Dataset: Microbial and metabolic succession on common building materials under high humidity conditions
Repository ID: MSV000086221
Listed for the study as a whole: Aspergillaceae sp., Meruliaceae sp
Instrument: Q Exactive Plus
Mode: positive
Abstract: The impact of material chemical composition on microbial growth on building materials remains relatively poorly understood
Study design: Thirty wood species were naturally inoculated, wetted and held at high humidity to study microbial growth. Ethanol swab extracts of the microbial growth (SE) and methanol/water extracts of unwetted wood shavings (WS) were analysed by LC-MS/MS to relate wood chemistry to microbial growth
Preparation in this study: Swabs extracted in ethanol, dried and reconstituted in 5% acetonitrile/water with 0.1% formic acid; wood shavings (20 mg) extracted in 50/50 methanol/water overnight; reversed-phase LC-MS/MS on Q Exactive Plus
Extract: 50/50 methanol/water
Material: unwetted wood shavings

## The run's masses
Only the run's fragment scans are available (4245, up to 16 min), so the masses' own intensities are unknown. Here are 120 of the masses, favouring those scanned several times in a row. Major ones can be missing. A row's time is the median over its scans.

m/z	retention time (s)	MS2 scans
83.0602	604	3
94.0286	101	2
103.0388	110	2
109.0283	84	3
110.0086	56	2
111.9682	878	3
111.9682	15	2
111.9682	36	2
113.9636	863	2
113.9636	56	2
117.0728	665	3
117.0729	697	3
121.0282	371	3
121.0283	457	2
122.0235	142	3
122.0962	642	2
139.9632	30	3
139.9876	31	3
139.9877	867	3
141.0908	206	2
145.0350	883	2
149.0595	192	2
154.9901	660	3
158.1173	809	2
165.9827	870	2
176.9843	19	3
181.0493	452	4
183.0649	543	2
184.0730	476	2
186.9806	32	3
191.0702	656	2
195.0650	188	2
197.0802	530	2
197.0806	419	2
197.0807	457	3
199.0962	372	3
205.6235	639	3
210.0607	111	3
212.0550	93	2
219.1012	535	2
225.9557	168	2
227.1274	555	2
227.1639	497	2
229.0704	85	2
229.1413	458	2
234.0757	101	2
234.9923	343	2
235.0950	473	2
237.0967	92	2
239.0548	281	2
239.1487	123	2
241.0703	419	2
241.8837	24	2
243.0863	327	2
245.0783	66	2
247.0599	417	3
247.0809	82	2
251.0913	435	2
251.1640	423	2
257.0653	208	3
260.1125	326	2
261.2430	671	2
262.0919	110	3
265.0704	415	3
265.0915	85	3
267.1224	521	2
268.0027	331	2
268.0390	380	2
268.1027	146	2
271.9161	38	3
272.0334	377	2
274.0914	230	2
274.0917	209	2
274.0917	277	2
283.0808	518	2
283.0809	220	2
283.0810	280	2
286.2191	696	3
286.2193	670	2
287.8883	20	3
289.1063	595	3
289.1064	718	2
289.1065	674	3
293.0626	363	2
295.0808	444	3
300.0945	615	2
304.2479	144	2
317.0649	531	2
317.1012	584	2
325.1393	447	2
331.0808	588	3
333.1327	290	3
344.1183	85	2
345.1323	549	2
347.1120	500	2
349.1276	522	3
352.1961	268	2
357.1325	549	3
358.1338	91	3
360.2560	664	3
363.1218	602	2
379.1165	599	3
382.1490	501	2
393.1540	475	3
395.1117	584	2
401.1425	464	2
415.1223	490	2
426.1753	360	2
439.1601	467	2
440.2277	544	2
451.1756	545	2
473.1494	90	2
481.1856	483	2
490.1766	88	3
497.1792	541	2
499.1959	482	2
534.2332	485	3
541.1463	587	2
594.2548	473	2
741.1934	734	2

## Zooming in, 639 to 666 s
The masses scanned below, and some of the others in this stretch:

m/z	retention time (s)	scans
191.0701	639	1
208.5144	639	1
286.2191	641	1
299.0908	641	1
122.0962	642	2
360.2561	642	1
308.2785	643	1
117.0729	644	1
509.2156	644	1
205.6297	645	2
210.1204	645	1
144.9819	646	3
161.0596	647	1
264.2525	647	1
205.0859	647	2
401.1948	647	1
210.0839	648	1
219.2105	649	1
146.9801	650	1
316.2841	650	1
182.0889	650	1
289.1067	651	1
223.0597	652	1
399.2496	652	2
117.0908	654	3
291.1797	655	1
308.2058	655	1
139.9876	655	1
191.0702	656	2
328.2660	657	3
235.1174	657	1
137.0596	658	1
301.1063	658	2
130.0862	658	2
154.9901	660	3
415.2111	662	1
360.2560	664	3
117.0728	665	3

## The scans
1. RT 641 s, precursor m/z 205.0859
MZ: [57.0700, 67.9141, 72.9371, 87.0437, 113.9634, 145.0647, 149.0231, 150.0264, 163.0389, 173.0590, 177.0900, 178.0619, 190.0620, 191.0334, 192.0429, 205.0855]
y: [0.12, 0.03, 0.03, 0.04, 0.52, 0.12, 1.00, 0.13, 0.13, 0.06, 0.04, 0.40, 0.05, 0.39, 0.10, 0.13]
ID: Likely formula C12H12O3 ([M+H]+, ion C12H13O3+). Estimated probability 0.72.
Assigned peaks:
- 57.0700 = C4H9+
- 87.0437 = C4H7O2+
- 145.0647 = C10H9O+ loss of C2H4O2
- 149.0231 = C8H5O3+ loss of C4H8
- 163.0389 = C9H7O3+ loss of C3H6
- 173.0590 = C11H9O2+ loss of CH4O
- 178.0619 = C10H10O3+•
- 205.0855 = C12H13O3+ precursor
Candidates, with the chance of each:
- Monobutyl phthalate, CCCCOC(=O)c1ccccc1C(=O)O as [M+H-H2O]+: 0.15
- Diethyl phthalate, CCOC(=O)c1ccccc1C(=O)OCC as [M+H-H2O]+: 0.04
- 4-(3-methylbut-2-enoyl)benzoic acid, CC(C)=CC(=O)c1ccc(C(=O)O)cc1 as [M+H]+: 0.03
- other: 0.78

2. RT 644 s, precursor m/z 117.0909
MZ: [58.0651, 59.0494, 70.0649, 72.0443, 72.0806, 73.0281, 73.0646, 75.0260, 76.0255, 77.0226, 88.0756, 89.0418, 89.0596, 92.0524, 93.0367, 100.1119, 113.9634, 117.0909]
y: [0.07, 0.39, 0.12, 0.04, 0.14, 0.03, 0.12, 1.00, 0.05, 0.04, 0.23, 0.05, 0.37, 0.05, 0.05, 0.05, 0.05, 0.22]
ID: Losses from the precursor: C2H4 to 89.0596. Low-mass fragments fit 89.0596 C4H9O2+, 88.0756 C4H10NO+, 72.0806 C4H10N+, 70.0649 C4H8N+, 59.0494 C3H7O+, 58.0651 C3H8N+. Possible markers: 89.0596 (polyethylene glycol unit).

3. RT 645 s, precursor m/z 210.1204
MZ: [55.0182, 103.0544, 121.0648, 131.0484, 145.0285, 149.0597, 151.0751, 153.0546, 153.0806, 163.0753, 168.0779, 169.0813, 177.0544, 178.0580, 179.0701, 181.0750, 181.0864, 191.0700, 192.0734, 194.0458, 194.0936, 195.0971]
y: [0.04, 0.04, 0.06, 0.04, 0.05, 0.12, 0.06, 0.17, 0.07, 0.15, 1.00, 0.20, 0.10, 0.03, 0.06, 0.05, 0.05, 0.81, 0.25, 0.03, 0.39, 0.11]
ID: Likely formula C12H16O3 ([M+H]+, ion C12H17O3+). The selected precursor is its M+1 isotope peak. Estimated probability 0.86.

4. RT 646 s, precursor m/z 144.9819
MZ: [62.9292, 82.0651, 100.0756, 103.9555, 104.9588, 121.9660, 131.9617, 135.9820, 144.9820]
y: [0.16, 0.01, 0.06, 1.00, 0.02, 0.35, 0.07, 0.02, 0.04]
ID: Likely inorganic or metal-containing ion. Estimated probability 0.80.

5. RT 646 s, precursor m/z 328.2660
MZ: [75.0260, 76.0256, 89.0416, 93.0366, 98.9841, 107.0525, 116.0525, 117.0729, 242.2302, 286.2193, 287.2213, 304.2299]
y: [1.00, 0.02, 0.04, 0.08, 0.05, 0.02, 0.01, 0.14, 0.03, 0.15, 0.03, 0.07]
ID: Losses from the precursor: C3H6 to 286.2193. Ranked ion formulas (unconfirmed): C19H38NOS+ 0.21.

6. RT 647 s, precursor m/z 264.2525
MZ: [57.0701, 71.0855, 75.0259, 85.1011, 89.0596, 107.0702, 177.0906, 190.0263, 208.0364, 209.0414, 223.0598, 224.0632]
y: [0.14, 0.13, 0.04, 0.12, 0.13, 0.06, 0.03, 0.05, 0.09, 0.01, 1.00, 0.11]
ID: The ion is C14H34NO3+. This scan alone may not settle the call. Much of the strong signal is not assigned to this ion.

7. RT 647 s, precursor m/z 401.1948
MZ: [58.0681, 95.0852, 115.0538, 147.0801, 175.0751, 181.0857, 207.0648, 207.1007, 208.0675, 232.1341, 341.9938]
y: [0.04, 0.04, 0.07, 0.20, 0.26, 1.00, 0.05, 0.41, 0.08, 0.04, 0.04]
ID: Best ion formula, uncertain: C23H29O6+. Estimated probability 0.57.
Assigned peaks:
- 95.0852 = C7H11+
- 115.0538 = C9H7+
- 147.0801 = C10H11O+
- 175.0751 = C11H11O2+
- 181.0857 = C10H13O3+
- 207.0648 = C11H11O4+
- 207.1007 = C12H15O3+

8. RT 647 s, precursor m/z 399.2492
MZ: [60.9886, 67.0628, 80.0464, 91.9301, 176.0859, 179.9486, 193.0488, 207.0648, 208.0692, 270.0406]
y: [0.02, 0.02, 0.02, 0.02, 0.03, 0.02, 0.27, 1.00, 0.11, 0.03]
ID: The ion is C18H40O7P+. This scan alone may not settle the call.

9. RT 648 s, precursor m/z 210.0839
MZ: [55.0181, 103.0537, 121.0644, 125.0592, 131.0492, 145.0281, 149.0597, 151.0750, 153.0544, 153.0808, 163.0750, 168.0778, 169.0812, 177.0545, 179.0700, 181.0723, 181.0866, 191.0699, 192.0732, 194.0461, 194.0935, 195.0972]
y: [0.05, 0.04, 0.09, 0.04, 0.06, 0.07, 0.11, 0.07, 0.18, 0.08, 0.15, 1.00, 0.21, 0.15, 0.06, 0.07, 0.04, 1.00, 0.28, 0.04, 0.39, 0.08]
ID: Tentatively Sinapaldehyde, COc1cc(C=CC=O)cc(OC)c1O or a related isomer (C11H12O4, [M+H]+). The selected precursor is its M+1 isotope peak. Estimated probability 0.55.

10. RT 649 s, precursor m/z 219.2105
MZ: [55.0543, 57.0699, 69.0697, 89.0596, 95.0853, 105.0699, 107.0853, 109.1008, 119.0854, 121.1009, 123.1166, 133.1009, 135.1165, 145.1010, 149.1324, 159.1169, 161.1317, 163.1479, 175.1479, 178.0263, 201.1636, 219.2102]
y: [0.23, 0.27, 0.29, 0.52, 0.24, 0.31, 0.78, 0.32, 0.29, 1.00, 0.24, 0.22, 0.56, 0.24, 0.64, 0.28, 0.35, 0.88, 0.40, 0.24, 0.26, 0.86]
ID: The ion is C16H27+. Estimated probability 1.00.
Assigned peaks:
- 55.0543 = C4H7+
- 57.0699 = C4H9+
- 69.0697 = C5H9+
- 95.0853 = C7H11+
- 105.0699 = C8H9+
- 107.0853 = C8H11+
- 109.1008 = C8H13+
- 119.0854 = C9H11+
- 121.1009 = C9H13+ loss of C7H14
- 123.1166 = C9H15+ loss of C7H12
- 133.1009 = C10H13+ loss of C6H14
- 135.1165 = C10H15+ loss of C6H12
- 149.1324 = C11H17+ loss of C5H10
- 161.1317 = C12H17+ loss of C4H10
- 163.1479 = C12H19+ loss of C4H8
- 175.1479 = C13H19+ loss of C3H8
- 219.2102 = C16H27+ precursor

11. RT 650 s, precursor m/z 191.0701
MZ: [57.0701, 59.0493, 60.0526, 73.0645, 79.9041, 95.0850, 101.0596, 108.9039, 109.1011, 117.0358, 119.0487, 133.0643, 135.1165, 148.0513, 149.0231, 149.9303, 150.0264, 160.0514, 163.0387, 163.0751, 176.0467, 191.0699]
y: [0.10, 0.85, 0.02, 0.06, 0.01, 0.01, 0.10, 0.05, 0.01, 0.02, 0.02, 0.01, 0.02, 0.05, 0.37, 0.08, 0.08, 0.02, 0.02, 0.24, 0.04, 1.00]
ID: The ion is C11H11O3+. Estimated probability 0.97.
Assigned peaks:
- 59.0493 = C3H7O+
- 149.0231 = C8H5O3+ loss of C3H6
- 163.0751 = C10H11O2+ loss of CO
- 191.0699 = C11H11O3+ precursor

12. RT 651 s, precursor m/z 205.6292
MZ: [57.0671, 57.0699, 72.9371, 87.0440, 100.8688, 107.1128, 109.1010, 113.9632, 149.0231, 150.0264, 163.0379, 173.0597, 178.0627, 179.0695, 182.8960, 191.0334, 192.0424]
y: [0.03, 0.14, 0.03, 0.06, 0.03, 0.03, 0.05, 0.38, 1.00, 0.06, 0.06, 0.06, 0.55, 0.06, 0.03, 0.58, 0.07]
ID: Not annotated.

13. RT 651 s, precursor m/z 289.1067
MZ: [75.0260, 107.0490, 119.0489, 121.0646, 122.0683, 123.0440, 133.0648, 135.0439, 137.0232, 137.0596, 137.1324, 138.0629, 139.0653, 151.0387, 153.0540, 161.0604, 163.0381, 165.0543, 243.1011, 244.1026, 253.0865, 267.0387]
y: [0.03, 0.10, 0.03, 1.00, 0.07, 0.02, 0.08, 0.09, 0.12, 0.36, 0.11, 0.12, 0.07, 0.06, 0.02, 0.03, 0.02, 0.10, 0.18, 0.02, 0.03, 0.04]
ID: Tentatively 2',4',alpha-Trihydroxy-4-methoxydihydrochalcone, COc1ccc(CC(O)C(=O)c2ccc(O)cc2O)cc1 or a related isomer (C16H16O5, [M+H]+). Estimated probability 0.51.
Assigned peaks:
- 107.0490 = C7H7O+
- 121.0646 = C8H9O+
- 133.0648 = C9H9O+
- 135.0439 = C8H7O2+
- 137.0232 = C7H5O3+
- 137.0596 = C8H9O2+
- 151.0387 = C8H7O3+
- 165.0543 = C9H9O3+
- 243.1011 = C15H15O3+ loss of CH2O2
Candidates for C16H16O5 [M+H]+, with the chance of each:
- 2',4',alpha-Trihydroxy-4-methoxydihydrochalcone, COc1ccc(CC(O)C(=O)c2ccc(O)cc2O)cc1: 0.41
- other: 0.59

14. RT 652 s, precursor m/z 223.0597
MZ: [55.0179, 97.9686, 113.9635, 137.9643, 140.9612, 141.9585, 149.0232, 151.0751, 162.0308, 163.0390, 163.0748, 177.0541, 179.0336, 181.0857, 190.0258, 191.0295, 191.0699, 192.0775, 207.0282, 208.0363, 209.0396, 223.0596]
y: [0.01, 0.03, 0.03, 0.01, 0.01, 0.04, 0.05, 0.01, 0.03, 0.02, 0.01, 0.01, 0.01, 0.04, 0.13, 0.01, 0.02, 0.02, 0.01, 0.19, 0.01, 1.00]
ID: Likely formula C11H10O5 ([M+H]+, ion C11H11O5+). Estimated probability 0.99.
Assigned peaks:
- 149.0232 = C8H5O3+ loss of C3H6O2
- 162.0308 = C9H6O3+•
- 163.0390 = C9H7O3+ loss of C2H4O2
- 190.0258 = C10H6O4+•
- 208.0363 = C10H8O5+•
- 223.0596 = C11H11O5+ precursor

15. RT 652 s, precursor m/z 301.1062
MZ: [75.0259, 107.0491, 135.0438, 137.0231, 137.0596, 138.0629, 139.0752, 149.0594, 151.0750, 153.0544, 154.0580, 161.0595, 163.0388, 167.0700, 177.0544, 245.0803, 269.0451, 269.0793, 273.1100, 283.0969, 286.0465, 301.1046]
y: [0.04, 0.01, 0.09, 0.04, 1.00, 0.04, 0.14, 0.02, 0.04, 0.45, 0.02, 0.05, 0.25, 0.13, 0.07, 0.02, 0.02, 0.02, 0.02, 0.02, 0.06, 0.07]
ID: Tentatively 4-Hydroxyhomopterocarpin, COc1ccc2c(c1)OC1c3ccc(OC)c(O)c3OCC21 or a related isomer (C17H16O5, [M+H]+). Estimated probability 0.50.
Assigned peaks:
- 135.0438 = C8H7O2+
- 137.0231 = C7H5O3+
- 137.0596 = C8H9O2+
- 139.0752 = C8H11O2+
- 151.0750 = C9H11O2+
- 153.0544 = C8H9O3+
- 161.0595 = C10H9O2+
- 163.0388 = C9H7O3+
- 167.0700 = C9H11O3+
- 177.0544 = C10H9O3+
- 301.1046 = C17H17O5+ precursor

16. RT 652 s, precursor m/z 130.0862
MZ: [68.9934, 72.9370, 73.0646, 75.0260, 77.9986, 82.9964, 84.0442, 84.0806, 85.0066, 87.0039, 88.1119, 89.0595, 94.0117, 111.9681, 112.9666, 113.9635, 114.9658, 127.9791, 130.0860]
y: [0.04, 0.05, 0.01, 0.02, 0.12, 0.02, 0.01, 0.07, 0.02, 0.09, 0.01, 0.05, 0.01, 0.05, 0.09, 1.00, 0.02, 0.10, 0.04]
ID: The ion is C6H12NO2+. Much of the strong signal is not assigned to this ion.

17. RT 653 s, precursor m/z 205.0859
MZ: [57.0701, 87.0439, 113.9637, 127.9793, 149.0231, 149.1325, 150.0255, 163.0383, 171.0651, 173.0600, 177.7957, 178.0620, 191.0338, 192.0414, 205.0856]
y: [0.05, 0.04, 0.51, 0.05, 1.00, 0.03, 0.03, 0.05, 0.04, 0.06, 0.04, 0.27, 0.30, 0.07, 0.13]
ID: The ion is C12H13O3+. Estimated probability 0.94.
Assigned peaks:
- 57.0701 = C4H9+
- 87.0439 = C4H7O2+
- 149.0231 = C8H5O3+ loss of C4H8
- 163.0383 = C9H7O3+ loss of C3H6
- 173.0600 = C11H9O2+ loss of CH4O
- 178.0620 = C10H10O3+•
- 205.0856 = C12H13O3+ precursor
Candidates for C12H14O4 [M+H-H2O]+, with the chance of each:
- Diethyl phthalate, CCOC(=O)c1ccccc1C(=O)OCC: 0.25
- Monobutyl phthalate, CCCCOC(=O)c1ccccc1C(=O)O: 0.07
- other: 0.68

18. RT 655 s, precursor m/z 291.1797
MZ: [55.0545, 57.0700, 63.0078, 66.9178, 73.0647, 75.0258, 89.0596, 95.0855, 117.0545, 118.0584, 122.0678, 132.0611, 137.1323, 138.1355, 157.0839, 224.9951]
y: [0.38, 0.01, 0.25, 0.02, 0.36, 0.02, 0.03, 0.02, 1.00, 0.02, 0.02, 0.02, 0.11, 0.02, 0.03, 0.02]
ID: Likely formula C14H26O6 ([M+H]+, ion C14H27O6+). Estimated probability 0.94.
Assigned peaks:
- 55.0545 = C4H7+
- 63.0078 = CH3O3+
- 73.0647 = C4H9O+
- 117.0545 = C5H9O3+
- 137.1323 = C10H17+
Candidates for C14H26O6 [M+H]+, with the chance of each:
- CC(OC(=O)OC(C)(C)C)C(C)OC(=O)OC(C)(C)C: 0.08
- CC(C)COC(=O)OC(C)C(C)OC(=O)OCC(C)C: 0.04
- butan-2-yl 3-butan-2-yloxycarbonyloxybutan-2-yl carbonate, CCC(C)OC(=O)OC(C)C(C)OC(=O)OC(C)CC: 0.04
- other: 0.84

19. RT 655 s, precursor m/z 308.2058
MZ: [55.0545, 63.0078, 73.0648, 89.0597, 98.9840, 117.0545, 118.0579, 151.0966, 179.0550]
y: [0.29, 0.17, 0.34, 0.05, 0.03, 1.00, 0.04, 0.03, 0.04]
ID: Comes out with scan 18, and the two masses fit one molecule, C14H26O6, as [M+H]+ there and [M+NH4]+ here. So this ion is probably C14H30NO6+.
Assigned peaks:
- 55.0545 = C4H7+
- 63.0078 = CH3O3+
- 73.0648 = C4H9O+
- 89.0597 = C4H9O2+
- 117.0545 = C5H9O3+
Candidates for C14H26O6 [M+NH4]+, with the chance of each:
- CC(OC(=O)OC(C)(C)C)C(C)OC(=O)OC(C)(C)C: 0.11
- CC(C)(C)OC(=O)OCCCCOC(=O)OC(C)(C)C (in silico): 0.08
- butan-2-yl 3-butan-2-yloxycarbonyloxybutan-2-yl carbonate, CCC(C)OC(=O)OC(C)C(C)OC(=O)OC(C)CC: 0.04
- other: 0.77

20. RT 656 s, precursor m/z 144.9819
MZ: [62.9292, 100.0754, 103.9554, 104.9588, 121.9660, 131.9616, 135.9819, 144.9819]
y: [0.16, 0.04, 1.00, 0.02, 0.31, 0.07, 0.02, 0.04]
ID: Likely inorganic or metal-containing ion. Estimated probability 0.80.

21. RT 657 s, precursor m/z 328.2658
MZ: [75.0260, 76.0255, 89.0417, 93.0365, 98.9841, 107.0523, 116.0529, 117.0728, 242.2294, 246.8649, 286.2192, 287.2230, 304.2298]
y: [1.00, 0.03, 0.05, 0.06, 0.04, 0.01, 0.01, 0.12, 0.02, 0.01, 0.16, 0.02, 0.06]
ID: Losses from the precursor: C3H6 to 286.2192. Ranked ion formulas (unconfirmed): C19H38NOS+ 0.31.

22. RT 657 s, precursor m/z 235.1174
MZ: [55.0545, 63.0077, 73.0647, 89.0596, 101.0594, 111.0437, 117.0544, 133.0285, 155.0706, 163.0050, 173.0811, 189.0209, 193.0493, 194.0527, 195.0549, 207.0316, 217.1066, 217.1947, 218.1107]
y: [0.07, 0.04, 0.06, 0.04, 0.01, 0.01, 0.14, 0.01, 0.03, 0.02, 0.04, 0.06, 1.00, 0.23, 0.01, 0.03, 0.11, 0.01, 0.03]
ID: Likely formula C10H18O6 ([M+H]+, ion C10H19O6+). Much of the strong signal is not assigned to this ion.

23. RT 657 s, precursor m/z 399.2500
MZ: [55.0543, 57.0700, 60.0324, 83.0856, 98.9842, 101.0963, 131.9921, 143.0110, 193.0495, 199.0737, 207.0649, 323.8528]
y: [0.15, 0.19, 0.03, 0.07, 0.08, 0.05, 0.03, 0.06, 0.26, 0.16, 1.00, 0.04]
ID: The ion is C18H40O7P+.

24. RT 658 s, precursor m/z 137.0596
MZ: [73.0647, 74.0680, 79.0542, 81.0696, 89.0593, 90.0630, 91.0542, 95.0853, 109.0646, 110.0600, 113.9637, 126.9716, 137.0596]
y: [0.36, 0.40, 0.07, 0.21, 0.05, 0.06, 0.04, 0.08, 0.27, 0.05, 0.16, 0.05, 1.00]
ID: The ion is C8H9O2+. May be an in-source fragment.

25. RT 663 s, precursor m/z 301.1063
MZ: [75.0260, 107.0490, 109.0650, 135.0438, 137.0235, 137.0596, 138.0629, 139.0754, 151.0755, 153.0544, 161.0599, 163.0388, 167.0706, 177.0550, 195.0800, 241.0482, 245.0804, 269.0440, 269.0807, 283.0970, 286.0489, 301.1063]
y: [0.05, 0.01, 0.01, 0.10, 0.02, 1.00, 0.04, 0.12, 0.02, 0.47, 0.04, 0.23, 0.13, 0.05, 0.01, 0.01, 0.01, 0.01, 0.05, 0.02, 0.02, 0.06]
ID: Tentatively 4-Hydroxyhomopterocarpin, COc1ccc2c(c1)OC1c3ccc(OC)c(O)c3OCC21 or a related isomer (C17H16O5, [M+H]+). Estimated probability 0.50.
Assigned peaks:
- 135.0438 = C8H7O2+
- 137.0596 = C8H9O2+
- 139.0754 = C8H11O2+
- 153.0544 = C8H9O3+
- 161.0599 = C10H9O2+
- 163.0388 = C9H7O3+
- 167.0706 = C9H11O3+
- 177.0550 = C10H9O3+
- 269.0807 = C16H13O4+ loss of CH4O
- 301.1063 = C17H17O5+ precursor

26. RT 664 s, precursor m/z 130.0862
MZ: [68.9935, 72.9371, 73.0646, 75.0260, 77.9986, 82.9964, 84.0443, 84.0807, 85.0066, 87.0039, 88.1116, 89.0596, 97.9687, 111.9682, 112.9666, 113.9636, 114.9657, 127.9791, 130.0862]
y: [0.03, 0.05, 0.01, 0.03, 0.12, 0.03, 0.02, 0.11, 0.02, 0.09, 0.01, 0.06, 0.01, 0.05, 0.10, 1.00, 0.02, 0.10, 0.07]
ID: Likely formula C6H11NO2 ([M+H]+, ion C6H12NO2+). Much of the strong signal is not assigned to this ion.

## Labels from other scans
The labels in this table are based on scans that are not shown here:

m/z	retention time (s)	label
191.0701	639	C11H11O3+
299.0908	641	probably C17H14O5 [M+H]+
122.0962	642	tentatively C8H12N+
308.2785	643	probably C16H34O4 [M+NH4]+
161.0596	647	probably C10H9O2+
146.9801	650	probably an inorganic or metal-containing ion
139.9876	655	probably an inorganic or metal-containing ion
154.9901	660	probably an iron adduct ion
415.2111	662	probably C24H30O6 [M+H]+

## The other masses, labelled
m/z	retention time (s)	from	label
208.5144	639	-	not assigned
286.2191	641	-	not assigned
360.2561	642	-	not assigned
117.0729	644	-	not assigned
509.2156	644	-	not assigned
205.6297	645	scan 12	not assigned
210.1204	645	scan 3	perhaps an isotope peak of C12H17O3+
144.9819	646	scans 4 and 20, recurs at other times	probably an inorganic or metal-containing ion (perhaps background, or a peak's tail)
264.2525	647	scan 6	probably C14H34NO3+ (the spectrum may be mixed)
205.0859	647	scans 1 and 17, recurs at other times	probably C12H12O3 [M+H]+ (perhaps background, or a peak's tail)
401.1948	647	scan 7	tentatively C23H29O6+
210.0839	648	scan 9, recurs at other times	perhaps an isotope peak of C11H13O4+ (perhaps background, or a peak's tail)
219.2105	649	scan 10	C16H27+
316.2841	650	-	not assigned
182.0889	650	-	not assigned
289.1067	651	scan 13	tentatively 2',4',alpha-Trihydroxy-4-methoxydihydrochalcone or an isomer, C16H16O5 [M+H]+
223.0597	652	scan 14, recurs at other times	probably C11H10O5 [M+H]+ (perhaps background, or a peak's tail)
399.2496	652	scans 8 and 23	probably C18H40O7P+
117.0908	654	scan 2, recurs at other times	not assigned (perhaps background, or a peak's tail)
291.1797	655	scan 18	probably C14H26O6 [M+H]+
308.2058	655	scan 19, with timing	probably [M+NH4]+ of the molecule that gives 291.1797 (C14H26O6)
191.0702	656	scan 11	C11H11O3+
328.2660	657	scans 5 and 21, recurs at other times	not assigned (perhaps background, or a peak's tail)
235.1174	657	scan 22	probably C10H18O6 [M+H]+ (the spectrum may be mixed)
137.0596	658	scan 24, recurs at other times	probably C8H9O2+ (perhaps background, or a peak's tail)
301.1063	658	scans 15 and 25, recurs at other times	tentatively 4-Hydroxyhomopterocarpin or an isomer, C17H16O5 [M+H]+ (perhaps background, or a peak's tail)
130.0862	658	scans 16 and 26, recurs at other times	probably C6H11NO2 [M+H]+ (the spectrum may be mixed) (perhaps background, or a peak's tail)
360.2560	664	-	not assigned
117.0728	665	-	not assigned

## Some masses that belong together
- At 655 s, 2 masses probably come from one molecule, C14H26O6: 291.1797 [M+H]+ and 308.2058 [M+NH4]+.